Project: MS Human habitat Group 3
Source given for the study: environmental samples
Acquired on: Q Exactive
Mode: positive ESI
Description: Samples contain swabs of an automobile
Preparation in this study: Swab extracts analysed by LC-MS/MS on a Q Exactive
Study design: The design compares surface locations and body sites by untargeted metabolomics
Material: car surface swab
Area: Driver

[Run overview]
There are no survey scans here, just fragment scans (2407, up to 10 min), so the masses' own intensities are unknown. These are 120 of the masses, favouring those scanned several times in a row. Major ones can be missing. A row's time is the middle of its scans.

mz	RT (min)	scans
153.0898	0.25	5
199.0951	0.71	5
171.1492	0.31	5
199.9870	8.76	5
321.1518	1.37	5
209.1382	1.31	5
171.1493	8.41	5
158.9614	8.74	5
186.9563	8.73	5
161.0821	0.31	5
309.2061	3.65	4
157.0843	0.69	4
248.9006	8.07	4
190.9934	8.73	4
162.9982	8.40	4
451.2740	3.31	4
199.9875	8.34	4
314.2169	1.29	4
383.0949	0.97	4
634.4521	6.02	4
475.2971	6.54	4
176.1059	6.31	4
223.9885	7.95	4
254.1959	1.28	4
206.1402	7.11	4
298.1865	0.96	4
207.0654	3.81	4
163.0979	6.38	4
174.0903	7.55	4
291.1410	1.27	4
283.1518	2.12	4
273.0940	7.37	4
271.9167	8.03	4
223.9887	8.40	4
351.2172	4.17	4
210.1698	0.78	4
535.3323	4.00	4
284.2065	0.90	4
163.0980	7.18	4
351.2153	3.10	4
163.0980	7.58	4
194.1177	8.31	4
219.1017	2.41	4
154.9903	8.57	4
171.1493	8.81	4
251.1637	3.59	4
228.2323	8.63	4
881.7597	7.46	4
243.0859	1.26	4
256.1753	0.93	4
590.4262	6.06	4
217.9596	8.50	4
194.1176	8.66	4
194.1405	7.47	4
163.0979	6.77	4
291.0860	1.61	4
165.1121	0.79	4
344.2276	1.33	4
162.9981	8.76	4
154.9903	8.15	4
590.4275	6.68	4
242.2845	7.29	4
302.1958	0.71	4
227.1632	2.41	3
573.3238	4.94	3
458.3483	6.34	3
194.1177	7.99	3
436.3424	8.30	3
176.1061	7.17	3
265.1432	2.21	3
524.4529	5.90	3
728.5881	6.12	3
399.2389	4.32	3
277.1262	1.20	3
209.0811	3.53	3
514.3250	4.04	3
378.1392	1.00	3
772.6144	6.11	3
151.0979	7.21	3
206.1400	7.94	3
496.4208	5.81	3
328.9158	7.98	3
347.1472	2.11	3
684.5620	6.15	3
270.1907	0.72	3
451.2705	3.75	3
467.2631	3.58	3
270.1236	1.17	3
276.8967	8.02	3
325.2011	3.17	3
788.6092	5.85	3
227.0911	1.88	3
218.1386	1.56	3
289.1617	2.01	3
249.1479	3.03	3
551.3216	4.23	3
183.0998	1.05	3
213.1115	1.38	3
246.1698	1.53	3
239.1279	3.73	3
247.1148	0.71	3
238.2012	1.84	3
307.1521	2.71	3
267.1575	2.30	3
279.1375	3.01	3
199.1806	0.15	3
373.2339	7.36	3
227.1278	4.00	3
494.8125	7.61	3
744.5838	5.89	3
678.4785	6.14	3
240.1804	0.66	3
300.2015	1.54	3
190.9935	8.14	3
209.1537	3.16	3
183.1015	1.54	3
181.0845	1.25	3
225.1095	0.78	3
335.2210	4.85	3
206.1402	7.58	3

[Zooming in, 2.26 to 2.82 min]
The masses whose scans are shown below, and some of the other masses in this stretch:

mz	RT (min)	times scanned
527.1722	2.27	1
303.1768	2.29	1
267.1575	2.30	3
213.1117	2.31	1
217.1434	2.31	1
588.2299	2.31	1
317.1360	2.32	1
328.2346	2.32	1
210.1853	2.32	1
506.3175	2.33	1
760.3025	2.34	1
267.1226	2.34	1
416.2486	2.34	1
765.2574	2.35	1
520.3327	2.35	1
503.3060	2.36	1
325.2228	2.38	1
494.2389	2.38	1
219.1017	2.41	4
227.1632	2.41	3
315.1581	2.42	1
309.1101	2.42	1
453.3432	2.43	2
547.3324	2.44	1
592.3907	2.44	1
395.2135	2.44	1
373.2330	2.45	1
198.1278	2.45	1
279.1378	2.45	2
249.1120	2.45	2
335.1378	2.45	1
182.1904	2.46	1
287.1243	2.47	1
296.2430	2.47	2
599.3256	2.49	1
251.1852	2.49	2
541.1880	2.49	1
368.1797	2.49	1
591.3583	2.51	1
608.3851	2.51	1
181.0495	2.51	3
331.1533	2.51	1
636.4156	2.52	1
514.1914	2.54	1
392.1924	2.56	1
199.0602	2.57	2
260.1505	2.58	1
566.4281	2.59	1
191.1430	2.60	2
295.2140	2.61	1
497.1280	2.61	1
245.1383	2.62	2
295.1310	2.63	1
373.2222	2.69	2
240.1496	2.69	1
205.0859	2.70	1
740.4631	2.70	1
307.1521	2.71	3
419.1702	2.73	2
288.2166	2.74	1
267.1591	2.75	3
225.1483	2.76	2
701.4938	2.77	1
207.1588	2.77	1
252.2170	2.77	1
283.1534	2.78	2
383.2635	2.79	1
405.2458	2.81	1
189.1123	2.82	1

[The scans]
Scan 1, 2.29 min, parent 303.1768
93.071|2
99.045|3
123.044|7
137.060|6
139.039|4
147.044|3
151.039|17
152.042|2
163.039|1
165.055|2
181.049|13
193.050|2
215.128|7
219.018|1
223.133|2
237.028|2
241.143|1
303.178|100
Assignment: Small ions: 99.045 C5H7O2+, 93.071 C7H9+.

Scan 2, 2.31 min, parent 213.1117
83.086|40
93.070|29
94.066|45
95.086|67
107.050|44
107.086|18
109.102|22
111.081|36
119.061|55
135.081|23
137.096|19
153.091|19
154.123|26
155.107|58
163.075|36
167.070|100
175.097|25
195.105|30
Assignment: Losses from the precursor: C2H6O to 167.070, C2H4O2 to 153.091. Small ions: 137.096 C9H13O+, 119.061 C7H7N2+, 111.081 C7H11O+, 109.102 C8H13+, 107.086 C8H11+, 107.050 C7H7O+, 95.086 C7H11+, 94.066 C6H8N+, 93.070 C7H9+, 83.086 C6H11+.

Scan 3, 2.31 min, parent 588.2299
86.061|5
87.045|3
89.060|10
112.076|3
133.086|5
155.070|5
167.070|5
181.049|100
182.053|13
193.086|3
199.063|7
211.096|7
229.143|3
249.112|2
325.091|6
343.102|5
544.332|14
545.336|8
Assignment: C26H38NO14+; most likely C26H34O14 as [M+NH4]+. No structure assigned. (p = 0.70).
Fragment ions: 89.060 = C4H9O2+; 133.086 = C6H13O3+; 155.070 = C8H11O3+; 167.070 = C9H11O3+; 181.049 = C9H9O4+; 211.096 = C11H15O4+; 325.091 = C15H17O8+; 343.102 = C15H19O9+

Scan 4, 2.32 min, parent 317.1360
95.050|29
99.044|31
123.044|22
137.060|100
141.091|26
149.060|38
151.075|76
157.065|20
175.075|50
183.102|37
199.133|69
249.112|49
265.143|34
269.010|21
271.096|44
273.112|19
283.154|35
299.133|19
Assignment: Small ions: 141.091 C8H13O2+, 123.044 C7H7O2+, 99.044 C5H7O2+, 95.050 C6H7O+.

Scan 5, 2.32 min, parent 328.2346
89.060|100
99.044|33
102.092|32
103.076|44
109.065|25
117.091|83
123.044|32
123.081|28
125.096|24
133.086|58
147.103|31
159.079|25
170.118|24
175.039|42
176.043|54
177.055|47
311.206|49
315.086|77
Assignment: Small ions: 125.096 C8H13O+, 123.081 C8H11O+, 123.044 C7H7O2+, 117.091 C6H13O2+, 109.065 C7H9O+, 103.076 C5H11O2+, 102.092 C5H12NO+, 99.044 C5H7O2+, 89.060 C4H9O2+. Often a marker: 89.060 (polyethylene glycol unit); isomers are possible.

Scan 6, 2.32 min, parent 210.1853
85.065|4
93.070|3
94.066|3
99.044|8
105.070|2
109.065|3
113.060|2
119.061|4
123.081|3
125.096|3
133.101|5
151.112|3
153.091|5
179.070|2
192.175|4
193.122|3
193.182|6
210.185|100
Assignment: Tentative composition C13H24NO+. (p = 0.78).
Fragment ions: 85.065 = C5H9O+; 93.070 = C7H9+; 94.066 = C6H8N+; 105.070 = C8H9+; 109.065 = C7H9O+; 123.081 = C8H11O+; 125.096 = C8H13O+; 133.101 = C10H13+; 151.112 = C10H15O+; 192.175 = C13H22N+; 210.185 = C13H24NO+ (precursor)

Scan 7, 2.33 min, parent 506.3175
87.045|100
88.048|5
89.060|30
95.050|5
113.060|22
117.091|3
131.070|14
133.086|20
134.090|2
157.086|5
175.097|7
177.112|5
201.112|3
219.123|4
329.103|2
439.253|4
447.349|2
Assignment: Tentative composition C21H48NO12+. (p = 0.69).
Fragment ions: 87.045 = C4H7O2+; 89.060 = C4H9O2+; 95.050 = C6H7O+; 113.060 = C6H9O2+; 131.070 = C6H11O3+; 133.086 = C6H13O3+; 157.086 = C8H13O3+; 175.097 = C8H15O4+; 177.112 = C8H17O4+
Chance of each structure for C21H44O12 [M+NH4]+: 0.10 OCCOCCOCC(COCCOCCO)(COCCOCCO)COCCOCCO; 0.05 COC(O)COCCOCCOCCOCCOCCOCCOCCOCCOCCO; 0.85 not listed

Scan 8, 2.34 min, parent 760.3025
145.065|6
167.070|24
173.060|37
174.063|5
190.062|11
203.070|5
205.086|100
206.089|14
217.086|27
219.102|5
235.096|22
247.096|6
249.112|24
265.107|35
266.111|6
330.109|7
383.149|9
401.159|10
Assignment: [M+NH4]+, C34H46O18, COc1cc(C2OCC3C(c4cc(OC)c(OC5OC(CO)C(O)C(O)C5O)c(OC)c4)OCC23)cc(OC)c1OC1OC(CO)C(O)C(O)C1O, Eleutheroside E [level 2] Isomers are not excluded.
Fragment ions: 145.065 = C10H9O+; 167.070 = C9H11O3+; 173.060 = C11H9O2+; 190.062 = C11H10O3+•; 203.070 = C12H11O3+; 205.086 = C12H13O3+; 217.086 = C13H13O3+; 219.102 = C13H15O3+; 235.096 = C13H15O4+; 247.096 = C14H15O4+; 265.107 = C14H17O5+; 383.149 = C22H23O6+; 401.159 = C22H25O7+

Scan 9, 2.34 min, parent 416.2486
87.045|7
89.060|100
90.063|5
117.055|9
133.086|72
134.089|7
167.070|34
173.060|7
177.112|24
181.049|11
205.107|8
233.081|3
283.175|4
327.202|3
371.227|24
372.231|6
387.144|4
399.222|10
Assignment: C17H38NO10+; most likely C17H34O10 as [M+NH4]+. No structure assigned. (p = 0.78).
Fragment ions: 87.045 = C4H7O2+; 89.060 = C4H9O2+; 117.055 = C5H9O3+; 133.086 = C6H13O3+; 167.070 = C9H11O3+; 173.060 = C11H9O2+; 177.112 = C8H17O4+; 181.049 = C9H9O4+; 205.107 = C9H17O5+; 283.175 = C12H27O7+; 371.227 = C16H35O9+; 399.222 = C17H35O10+
Chance of each structure for C17H34O10 [M+NH4]+: 0.17 O=C(O)CCOCCOCCOCCOCCOCCOCCOCCO; 0.08 O=COCCOCCOCCOCCOCCOCCOCCOCCO (in silico); 0.75 not listed

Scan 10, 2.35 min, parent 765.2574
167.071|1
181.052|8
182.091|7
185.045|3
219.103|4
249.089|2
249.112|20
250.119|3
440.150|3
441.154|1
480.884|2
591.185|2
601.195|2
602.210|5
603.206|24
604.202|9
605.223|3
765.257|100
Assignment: Appears at about the same time as scan 8, and the two masses fit one molecule, C34H46O18, as [M+NH4]+ there and [M+Na]+ here. Likely Eleutheroside E, COc1cc(C2OCC3C(c4cc(OC)c(OC5OC(CO)C(O)C(O)C5O)c(OC)c4)OCC23)cc(OC)c1OC1OC(CO)C(O)C(O)C1O or a close isomer (C34H46O18, [M+Na]+). (p = 0.75). Class: Lignan glycosides.
Fragment ions: 167.071 = C9H11O3+; 185.045 = C8H9O5+; 249.089 = C15H14NaO2+; 249.112 = C14H17O4+; 250.119 = C14H18O4+•; 591.185 = C32H31O11+; 603.206 = C28H36NaO13+; 604.202 = C26H36O16+•; 765.257 = C34H46NaO18+ (precursor)

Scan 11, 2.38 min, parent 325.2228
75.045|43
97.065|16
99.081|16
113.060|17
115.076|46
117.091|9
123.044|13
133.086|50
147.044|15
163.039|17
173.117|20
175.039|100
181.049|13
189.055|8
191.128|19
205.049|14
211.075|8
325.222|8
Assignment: C15H33O7+; most likely C15H32O7 as [M+H]+. No structure assigned. This scan alone may not settle the call. (p = 0.81).
Fragment ions: 75.045 = C3H7O2+; 97.065 = C6H9O+; 99.081 = C6H11O+; 113.060 = C6H9O2+; 115.076 = C6H11O2+; 117.091 = C6H13O2+; 123.044 = C7H7O2+; 133.086 = C6H13O3+; 173.117 = C9H17O3+; 191.128 = C9H19O4+; 325.222 = C15H33O7+ (precursor)

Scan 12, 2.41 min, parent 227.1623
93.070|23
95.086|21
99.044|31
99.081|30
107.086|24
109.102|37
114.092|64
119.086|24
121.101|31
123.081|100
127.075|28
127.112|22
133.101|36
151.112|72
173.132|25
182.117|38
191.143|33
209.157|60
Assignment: Small ions: 151.112 C10H15O+, 127.112 C8H15O+, 127.075 C7H11O2+.

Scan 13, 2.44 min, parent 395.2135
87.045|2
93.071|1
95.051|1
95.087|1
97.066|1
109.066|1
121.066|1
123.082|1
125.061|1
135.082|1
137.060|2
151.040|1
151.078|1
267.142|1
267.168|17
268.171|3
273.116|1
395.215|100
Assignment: Tentative composition C18H32N2NaO6+. Another ion of the same compound would help confirm this. (p = 0.71).
Fragment ions: 87.045 = C4H7O2+; 137.060 = C8H9O2+; 267.168 = C12H24N2NaO3+; 395.215 = C18H32N2NaO6+ (precursor)

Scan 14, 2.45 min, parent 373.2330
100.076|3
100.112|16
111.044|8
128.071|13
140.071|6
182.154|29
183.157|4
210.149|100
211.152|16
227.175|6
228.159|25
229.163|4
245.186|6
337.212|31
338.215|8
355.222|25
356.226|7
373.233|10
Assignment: [M+H]+ of C18H32N2O6, probably O=C(O)CCCCC(=O)NCCCCCCNC(=O)CCCCC(=O)O. (p = 0.76).
Fragment ions: 100.112 = C6H14N+; 111.044 = C6H7O2+; 128.071 = C6H10NO2+; 140.071 = C7H10NO2+; 182.154 = C11H20NO+; 210.149 = C12H20NO2+; 227.175 = C12H23N2O2+; 228.159 = C12H22NO3+ (*CCCCCCNC(=O)CCCCC(=O)O); 245.186 = C12H25N2O3+ (*NCCCCCCNC(=O)CCCCC(=O)O); 337.212 = C18H29N2O4+; 355.222 = C18H31N2O5+; 373.233 = C18H33N2O6+ (precursor)
Chance of each structure for C18H32N2O6 [M+H]+: 0.76 O=C(O)CCCCC(=O)NCCCCCCNC(=O)CCCCC(=O)O; 0.24 not listed

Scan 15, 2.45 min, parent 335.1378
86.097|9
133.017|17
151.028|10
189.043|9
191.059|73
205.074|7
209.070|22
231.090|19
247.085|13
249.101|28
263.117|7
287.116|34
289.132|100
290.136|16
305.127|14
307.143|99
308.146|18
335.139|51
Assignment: Likely metal adduct ion. (p = 0.82)

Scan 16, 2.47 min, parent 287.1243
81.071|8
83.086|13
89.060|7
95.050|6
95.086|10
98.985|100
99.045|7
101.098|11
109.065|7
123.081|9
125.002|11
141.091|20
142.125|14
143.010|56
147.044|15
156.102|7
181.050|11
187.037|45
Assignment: Small ions: 156.102 C8H14NO2+, 141.091 C8H13O2+, 123.081 C8H11O+, 109.065 C7H9O+, 99.045 C5H7O2+, 95.086 C7H11+, 95.050 C6H7O+, 89.060 C4H9O2+, 83.086 C6H11+, 81.071 C6H9+.

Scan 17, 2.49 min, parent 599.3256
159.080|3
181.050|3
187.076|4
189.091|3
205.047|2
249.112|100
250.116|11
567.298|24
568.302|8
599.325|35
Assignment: Tentative composition C25H52NaO14+. Another ion of the same compound would help confirm this. (p = 0.65).
Fragment ions: 187.076 = C12H11O2+; 249.112 = C14H17O4+; 567.298 = C24H48NaO13+; 599.325 = C25H52NaO14+ (precursor)

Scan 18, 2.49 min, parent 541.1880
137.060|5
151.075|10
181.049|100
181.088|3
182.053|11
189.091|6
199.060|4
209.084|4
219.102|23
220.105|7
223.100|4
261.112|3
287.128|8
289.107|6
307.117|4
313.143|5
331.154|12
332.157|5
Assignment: Candidate ion formulas, none certain: C20H33N2O15+, score 0.23.

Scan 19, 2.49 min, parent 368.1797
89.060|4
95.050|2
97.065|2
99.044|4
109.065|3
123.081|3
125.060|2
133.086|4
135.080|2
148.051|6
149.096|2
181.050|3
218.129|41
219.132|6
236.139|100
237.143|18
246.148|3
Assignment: C17H26N3O6+; most likely C17H25N3O6 as [M+H]+. No structure assigned. (p = 0.90).
Fragment ions: 99.044 = C5H7O2+; 148.051 = C7H6N3O+; 218.129 = C12H16N3O+; 236.139 = C12H18N3O2+
Chance of each structure for C17H25N3O6 [M+H]+: 0.15 CCCCCC(O)c1cnc2ccn(C3OC(CO)C(O)C3O)c(=O)n12 (in silico); 0.85 not listed

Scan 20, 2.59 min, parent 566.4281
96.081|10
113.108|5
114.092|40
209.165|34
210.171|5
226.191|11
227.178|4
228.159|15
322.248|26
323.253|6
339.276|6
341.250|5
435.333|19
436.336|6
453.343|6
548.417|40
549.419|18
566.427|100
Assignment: [M+H]+ of C30H55N5O5; best candidate, uncertain: O=C1CCCCCNC(=O)CCCCCNC(=O)CCCCCNC(=O)CCCCCNC(=O)CCCCCN1. (p = 0.57).
Fragment ions: 96.081 = C6H10N+; 113.108 = C6H13N2+; 114.092 = C6H12NO+; 209.165 = C12H21N2O+; 210.171 = C10H20N5+; 226.191 = C12H24N3O+; 228.159 = C12H22NO3+; 322.248 = C18H32N3O2+; 339.276 = C18H35N4O2+; 435.333 = C24H43N4O3+; 453.343 = C24H45N4O4+; 548.417 = C30H54N5O4+; 566.427 = C30H56N5O5+ (precursor)
Chance of each structure for C30H55N5O5 [M+H]+: 0.57 O=C1CCCCCNC(=O)CCCCCNC(=O)CCCCCNC(=O)CCCCCNC(=O)CCCCCN1; 0.43 not listed

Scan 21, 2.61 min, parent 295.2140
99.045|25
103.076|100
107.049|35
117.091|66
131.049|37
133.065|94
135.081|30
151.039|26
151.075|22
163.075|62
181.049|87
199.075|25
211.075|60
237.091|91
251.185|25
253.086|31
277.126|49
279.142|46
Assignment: Small ions: 117.091 C6H13O2+, 103.076 C5H11O2+.

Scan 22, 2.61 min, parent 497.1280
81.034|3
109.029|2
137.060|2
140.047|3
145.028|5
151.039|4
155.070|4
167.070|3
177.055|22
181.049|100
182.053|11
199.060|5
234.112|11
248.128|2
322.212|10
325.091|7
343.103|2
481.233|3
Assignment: C22H25O13+; most likely C22H24O13 as [M+H]+. No structure assigned. (p = 0.96).
Fragment ions: 145.028 = C9H5O2+; 155.070 = C8H11O3+; 177.055 = C10H9O3+; 181.049 = C9H9O4+; 199.060 = C9H11O5+; 325.091 = C15H17O8+
Chance of each structure for C22H24O13 [M+H]+: 0.26 COc1cc(C(=O)OCC2OC(Oc3ccc(O)c(C(=O)O)c3)C(O)C(O)C2O)cc(OC)c1O; 0.74 not listed

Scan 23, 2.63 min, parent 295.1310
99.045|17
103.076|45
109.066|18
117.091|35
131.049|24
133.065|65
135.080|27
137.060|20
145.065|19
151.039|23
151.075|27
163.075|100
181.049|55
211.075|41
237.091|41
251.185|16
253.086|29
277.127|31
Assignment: Small ions: 117.091 C6H13O2+, 103.076 C5H11O2+, 99.045 C5H7O2+.

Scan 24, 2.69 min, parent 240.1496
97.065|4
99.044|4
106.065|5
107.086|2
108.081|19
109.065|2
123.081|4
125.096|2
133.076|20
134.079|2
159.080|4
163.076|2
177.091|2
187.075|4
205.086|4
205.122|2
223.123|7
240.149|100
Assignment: Tentatively Ditolylguanidine, Cc1ccccc1N=C(N)Nc1ccccc1C or a related isomer (C15H17N3, [M+H]+). (p = 0.68).
Fragment ions: 106.065 = C7H8N+; 107.086 = C8H11+; 108.081 = C7H10N+; 133.076 = C8H9N2+; 223.123 = C15H15N2+; 240.149 = C15H18N3+ (precursor)
Chance of each structure for C15H17N3 [M+H]+: 0.25 Ditolylguanidine, Cc1ccccc1N=C(N)Nc1ccccc1C; 0.75 not listed

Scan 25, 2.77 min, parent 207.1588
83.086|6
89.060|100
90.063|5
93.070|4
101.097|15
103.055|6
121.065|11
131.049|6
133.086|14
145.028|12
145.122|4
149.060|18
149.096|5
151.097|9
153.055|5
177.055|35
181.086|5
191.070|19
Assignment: Tentatively Triethylene glycol monobutyl ether, CCCCOCCOCCOCCO or a related isomer (C10H22O4, [M+H]+). (p = 0.69). Class: Organooxygen compounds.
Fragment ions: 83.086 = C6H11+; 89.060 = C4H9O2+; 93.070 = C7H9+; 101.097 = C6H13O+; 133.086 = C6H13O3+; 151.097 = C6H15O4+
Chance of each structure for C10H22O4 [M+H]+: 0.26 Triethylene glycol monobutyl ether, CCCCOCCOCCOCCO; 0.74 not listed

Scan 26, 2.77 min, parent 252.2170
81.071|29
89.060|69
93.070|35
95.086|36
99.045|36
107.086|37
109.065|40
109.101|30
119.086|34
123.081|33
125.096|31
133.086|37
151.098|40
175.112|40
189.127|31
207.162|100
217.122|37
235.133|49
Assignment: Unassigned.

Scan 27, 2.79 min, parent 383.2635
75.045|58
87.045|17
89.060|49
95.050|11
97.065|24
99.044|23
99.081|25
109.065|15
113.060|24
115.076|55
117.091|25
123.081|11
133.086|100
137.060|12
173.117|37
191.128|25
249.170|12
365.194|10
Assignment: Tentatively CC(O)COC(C)COCC(COCC(C)OC(C)CO)OCC(C)O or a related isomer (C18H38O8, [M+H]+). (p = 0.50).
Fragment ions: 75.045 = C3H7O2+; 87.045 = C4H7O2+; 89.060 = C4H9O2+; 95.050 = C6H7O+; 97.065 = C6H9O+; 99.044 = C5H7O2+; 99.081 = C6H11O+; 109.065 = C7H9O+; 113.060 = C6H9O2+; 115.076 = C6H11O2+; 117.091 = C6H13O2+; 123.081 = C8H11O+; 133.086 = C6H13O3+; 137.060 = C8H9O2+; 173.117 = C9H17O3+; 191.128 = C9H19O4+; 249.170 = C12H25O5+

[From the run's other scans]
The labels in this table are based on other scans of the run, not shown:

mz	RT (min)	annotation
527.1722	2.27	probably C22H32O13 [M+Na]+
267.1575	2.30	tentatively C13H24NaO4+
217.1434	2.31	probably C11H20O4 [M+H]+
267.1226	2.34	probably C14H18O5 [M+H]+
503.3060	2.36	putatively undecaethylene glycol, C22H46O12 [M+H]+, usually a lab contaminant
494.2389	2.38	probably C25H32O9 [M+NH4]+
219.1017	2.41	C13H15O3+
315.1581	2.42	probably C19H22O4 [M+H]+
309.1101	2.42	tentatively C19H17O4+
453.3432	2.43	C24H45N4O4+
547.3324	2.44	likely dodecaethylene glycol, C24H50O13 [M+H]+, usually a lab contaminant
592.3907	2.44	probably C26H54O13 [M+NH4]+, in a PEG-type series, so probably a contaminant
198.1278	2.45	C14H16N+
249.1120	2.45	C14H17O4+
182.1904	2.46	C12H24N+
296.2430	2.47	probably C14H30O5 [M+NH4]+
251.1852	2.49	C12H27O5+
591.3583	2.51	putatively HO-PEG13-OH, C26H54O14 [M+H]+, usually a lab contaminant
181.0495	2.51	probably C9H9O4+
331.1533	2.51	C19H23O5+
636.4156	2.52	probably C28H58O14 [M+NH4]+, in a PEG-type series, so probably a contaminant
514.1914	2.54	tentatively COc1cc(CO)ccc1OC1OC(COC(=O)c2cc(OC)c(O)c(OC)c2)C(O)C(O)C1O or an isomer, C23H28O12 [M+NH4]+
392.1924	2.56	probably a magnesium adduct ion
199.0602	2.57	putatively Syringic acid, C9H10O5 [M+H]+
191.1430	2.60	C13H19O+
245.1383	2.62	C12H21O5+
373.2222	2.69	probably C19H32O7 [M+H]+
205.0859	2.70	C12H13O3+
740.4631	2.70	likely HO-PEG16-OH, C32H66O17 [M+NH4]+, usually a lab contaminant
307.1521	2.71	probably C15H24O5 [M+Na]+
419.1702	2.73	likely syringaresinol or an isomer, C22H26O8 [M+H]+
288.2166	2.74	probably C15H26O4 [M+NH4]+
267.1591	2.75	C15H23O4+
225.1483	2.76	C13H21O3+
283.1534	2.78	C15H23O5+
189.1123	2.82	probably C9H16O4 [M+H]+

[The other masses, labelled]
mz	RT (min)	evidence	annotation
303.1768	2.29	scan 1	unknown
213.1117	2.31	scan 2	unknown
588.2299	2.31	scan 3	probably C26H34O14 [M+NH4]+
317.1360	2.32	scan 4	unknown
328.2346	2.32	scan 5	unknown
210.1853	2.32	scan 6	tentatively C13H24NO+
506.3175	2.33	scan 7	tentatively C21H48NO12+
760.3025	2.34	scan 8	putatively Eleutheroside E or an isomer, C34H46O18 [M+NH4]+
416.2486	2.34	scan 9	probably C17H34O10 [M+NH4]+
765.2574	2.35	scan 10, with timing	probably [M+Na]+ of the molecule that gives 760.3025 (putatively Eleutheroside E or an isomer)
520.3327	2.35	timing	probably [M+NH4]+ of the molecule that gives 503.3060 (putatively undecaethylene glycol), usually a lab contaminant
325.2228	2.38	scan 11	probably C15H32O7 [M+H]+
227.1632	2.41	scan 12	unknown
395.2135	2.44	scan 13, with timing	probably [M+Na]+ of the molecule that gives 373.2330 (likely O=C(O)CCCCC(=O)NCCCCCCNC(=O)CCCCC(=O)O), usually a lab contaminant
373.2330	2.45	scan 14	likely O=C(O)CCCCC(=O)NCCCCCCNC(=O)CCCCC(=O)O, C18H32N2O6 [M+H]+, usually a lab contaminant
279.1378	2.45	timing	probably [M+H-2H2O]+ of the molecule that gives 315.1581 (C19H22O4)
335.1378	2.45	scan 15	probably a metal adduct ion
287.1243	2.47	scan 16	unknown
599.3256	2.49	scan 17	tentatively C25H52NaO14+
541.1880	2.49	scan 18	unknown
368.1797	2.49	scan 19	probably C17H25N3O6 [M+H]+
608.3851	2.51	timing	probably [M+NH4]+ of the molecule that gives 591.3583 (putatively HO-PEG13-OH), usually a lab contaminant
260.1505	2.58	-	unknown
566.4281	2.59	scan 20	tentatively O=C1CCCCCNC(=O)CCCCCNC(=O)CCCCCNC(=O)CCCCCNC(=O)CCCCCN1, C30H55N5O5 [M+H]+, usually a lab contaminant
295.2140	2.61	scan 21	unknown
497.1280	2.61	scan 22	probably C22H24O13 [M+H]+
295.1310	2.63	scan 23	unknown
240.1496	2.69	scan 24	tentatively Ditolylguanidine or an isomer, C15H17N3 [M+H]+, usually a lab contaminant
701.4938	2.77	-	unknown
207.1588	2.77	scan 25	tentatively Triethylene glycol monobutyl ether or an isomer, C10H22O4 [M+H]+, usually a lab contaminant
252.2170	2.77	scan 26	unknown
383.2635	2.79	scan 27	tentatively CC(O)COC(C)COCC(COCC(C)OC(C)CO)OCC(C)O or an isomer, C18H38O8 [M+H]+, usually a lab contaminant
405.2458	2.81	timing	probably [M+Na]+ of the molecule that gives 383.2635 (tentatively CC(O)COC(C)COCC(COCC(C)OC(C)CO)OCC(C)O or an isomer), usually a lab contaminant

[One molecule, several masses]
- At 2.34 min, 2 masses probably come from one molecule, putatively Eleutheroside E or an isomer (C34H46O18): 760.3025 [M+NH4]+ and 765.2574 [M+Na]+.
- At 2.36 min, 2 masses probably come from one molecule, putatively undecaethylene glycol (C22H46O12), usually a lab contaminant: 503.3060 [M+H]+ and 520.3327 [M+NH4]+.
- At 2.42 min, 2 masses probably come from one molecule, C19H22O4: 315.1581 [M+H]+ and 279.1378 [M+H-2H2O]+.
- At 2.45 min, 2 masses probably come from one molecule, likely O=C(O)CCCCC(=O)NCCCCCCNC(=O)CCCCC(=O)O (C18H32N2O6), usually a lab contaminant: 373.2330 [M+H]+ and 395.2135 [M+Na]+.
- At 2.51 min, 2 masses probably come from one molecule, putatively HO-PEG13-OH (C26H54O14), usually a lab contaminant: 591.3583 [M+H]+ and 608.3851 [M+NH4]+.
- At 2.79 min, 2 masses probably come from one molecule, tentatively CC(O)COC(C)COCC(COCC(C)OC(C)CO)OCC(C)O or an isomer (C18H38O8), usually a lab contaminant: 383.2635 [M+H]+ and 405.2458 [M+Na]+.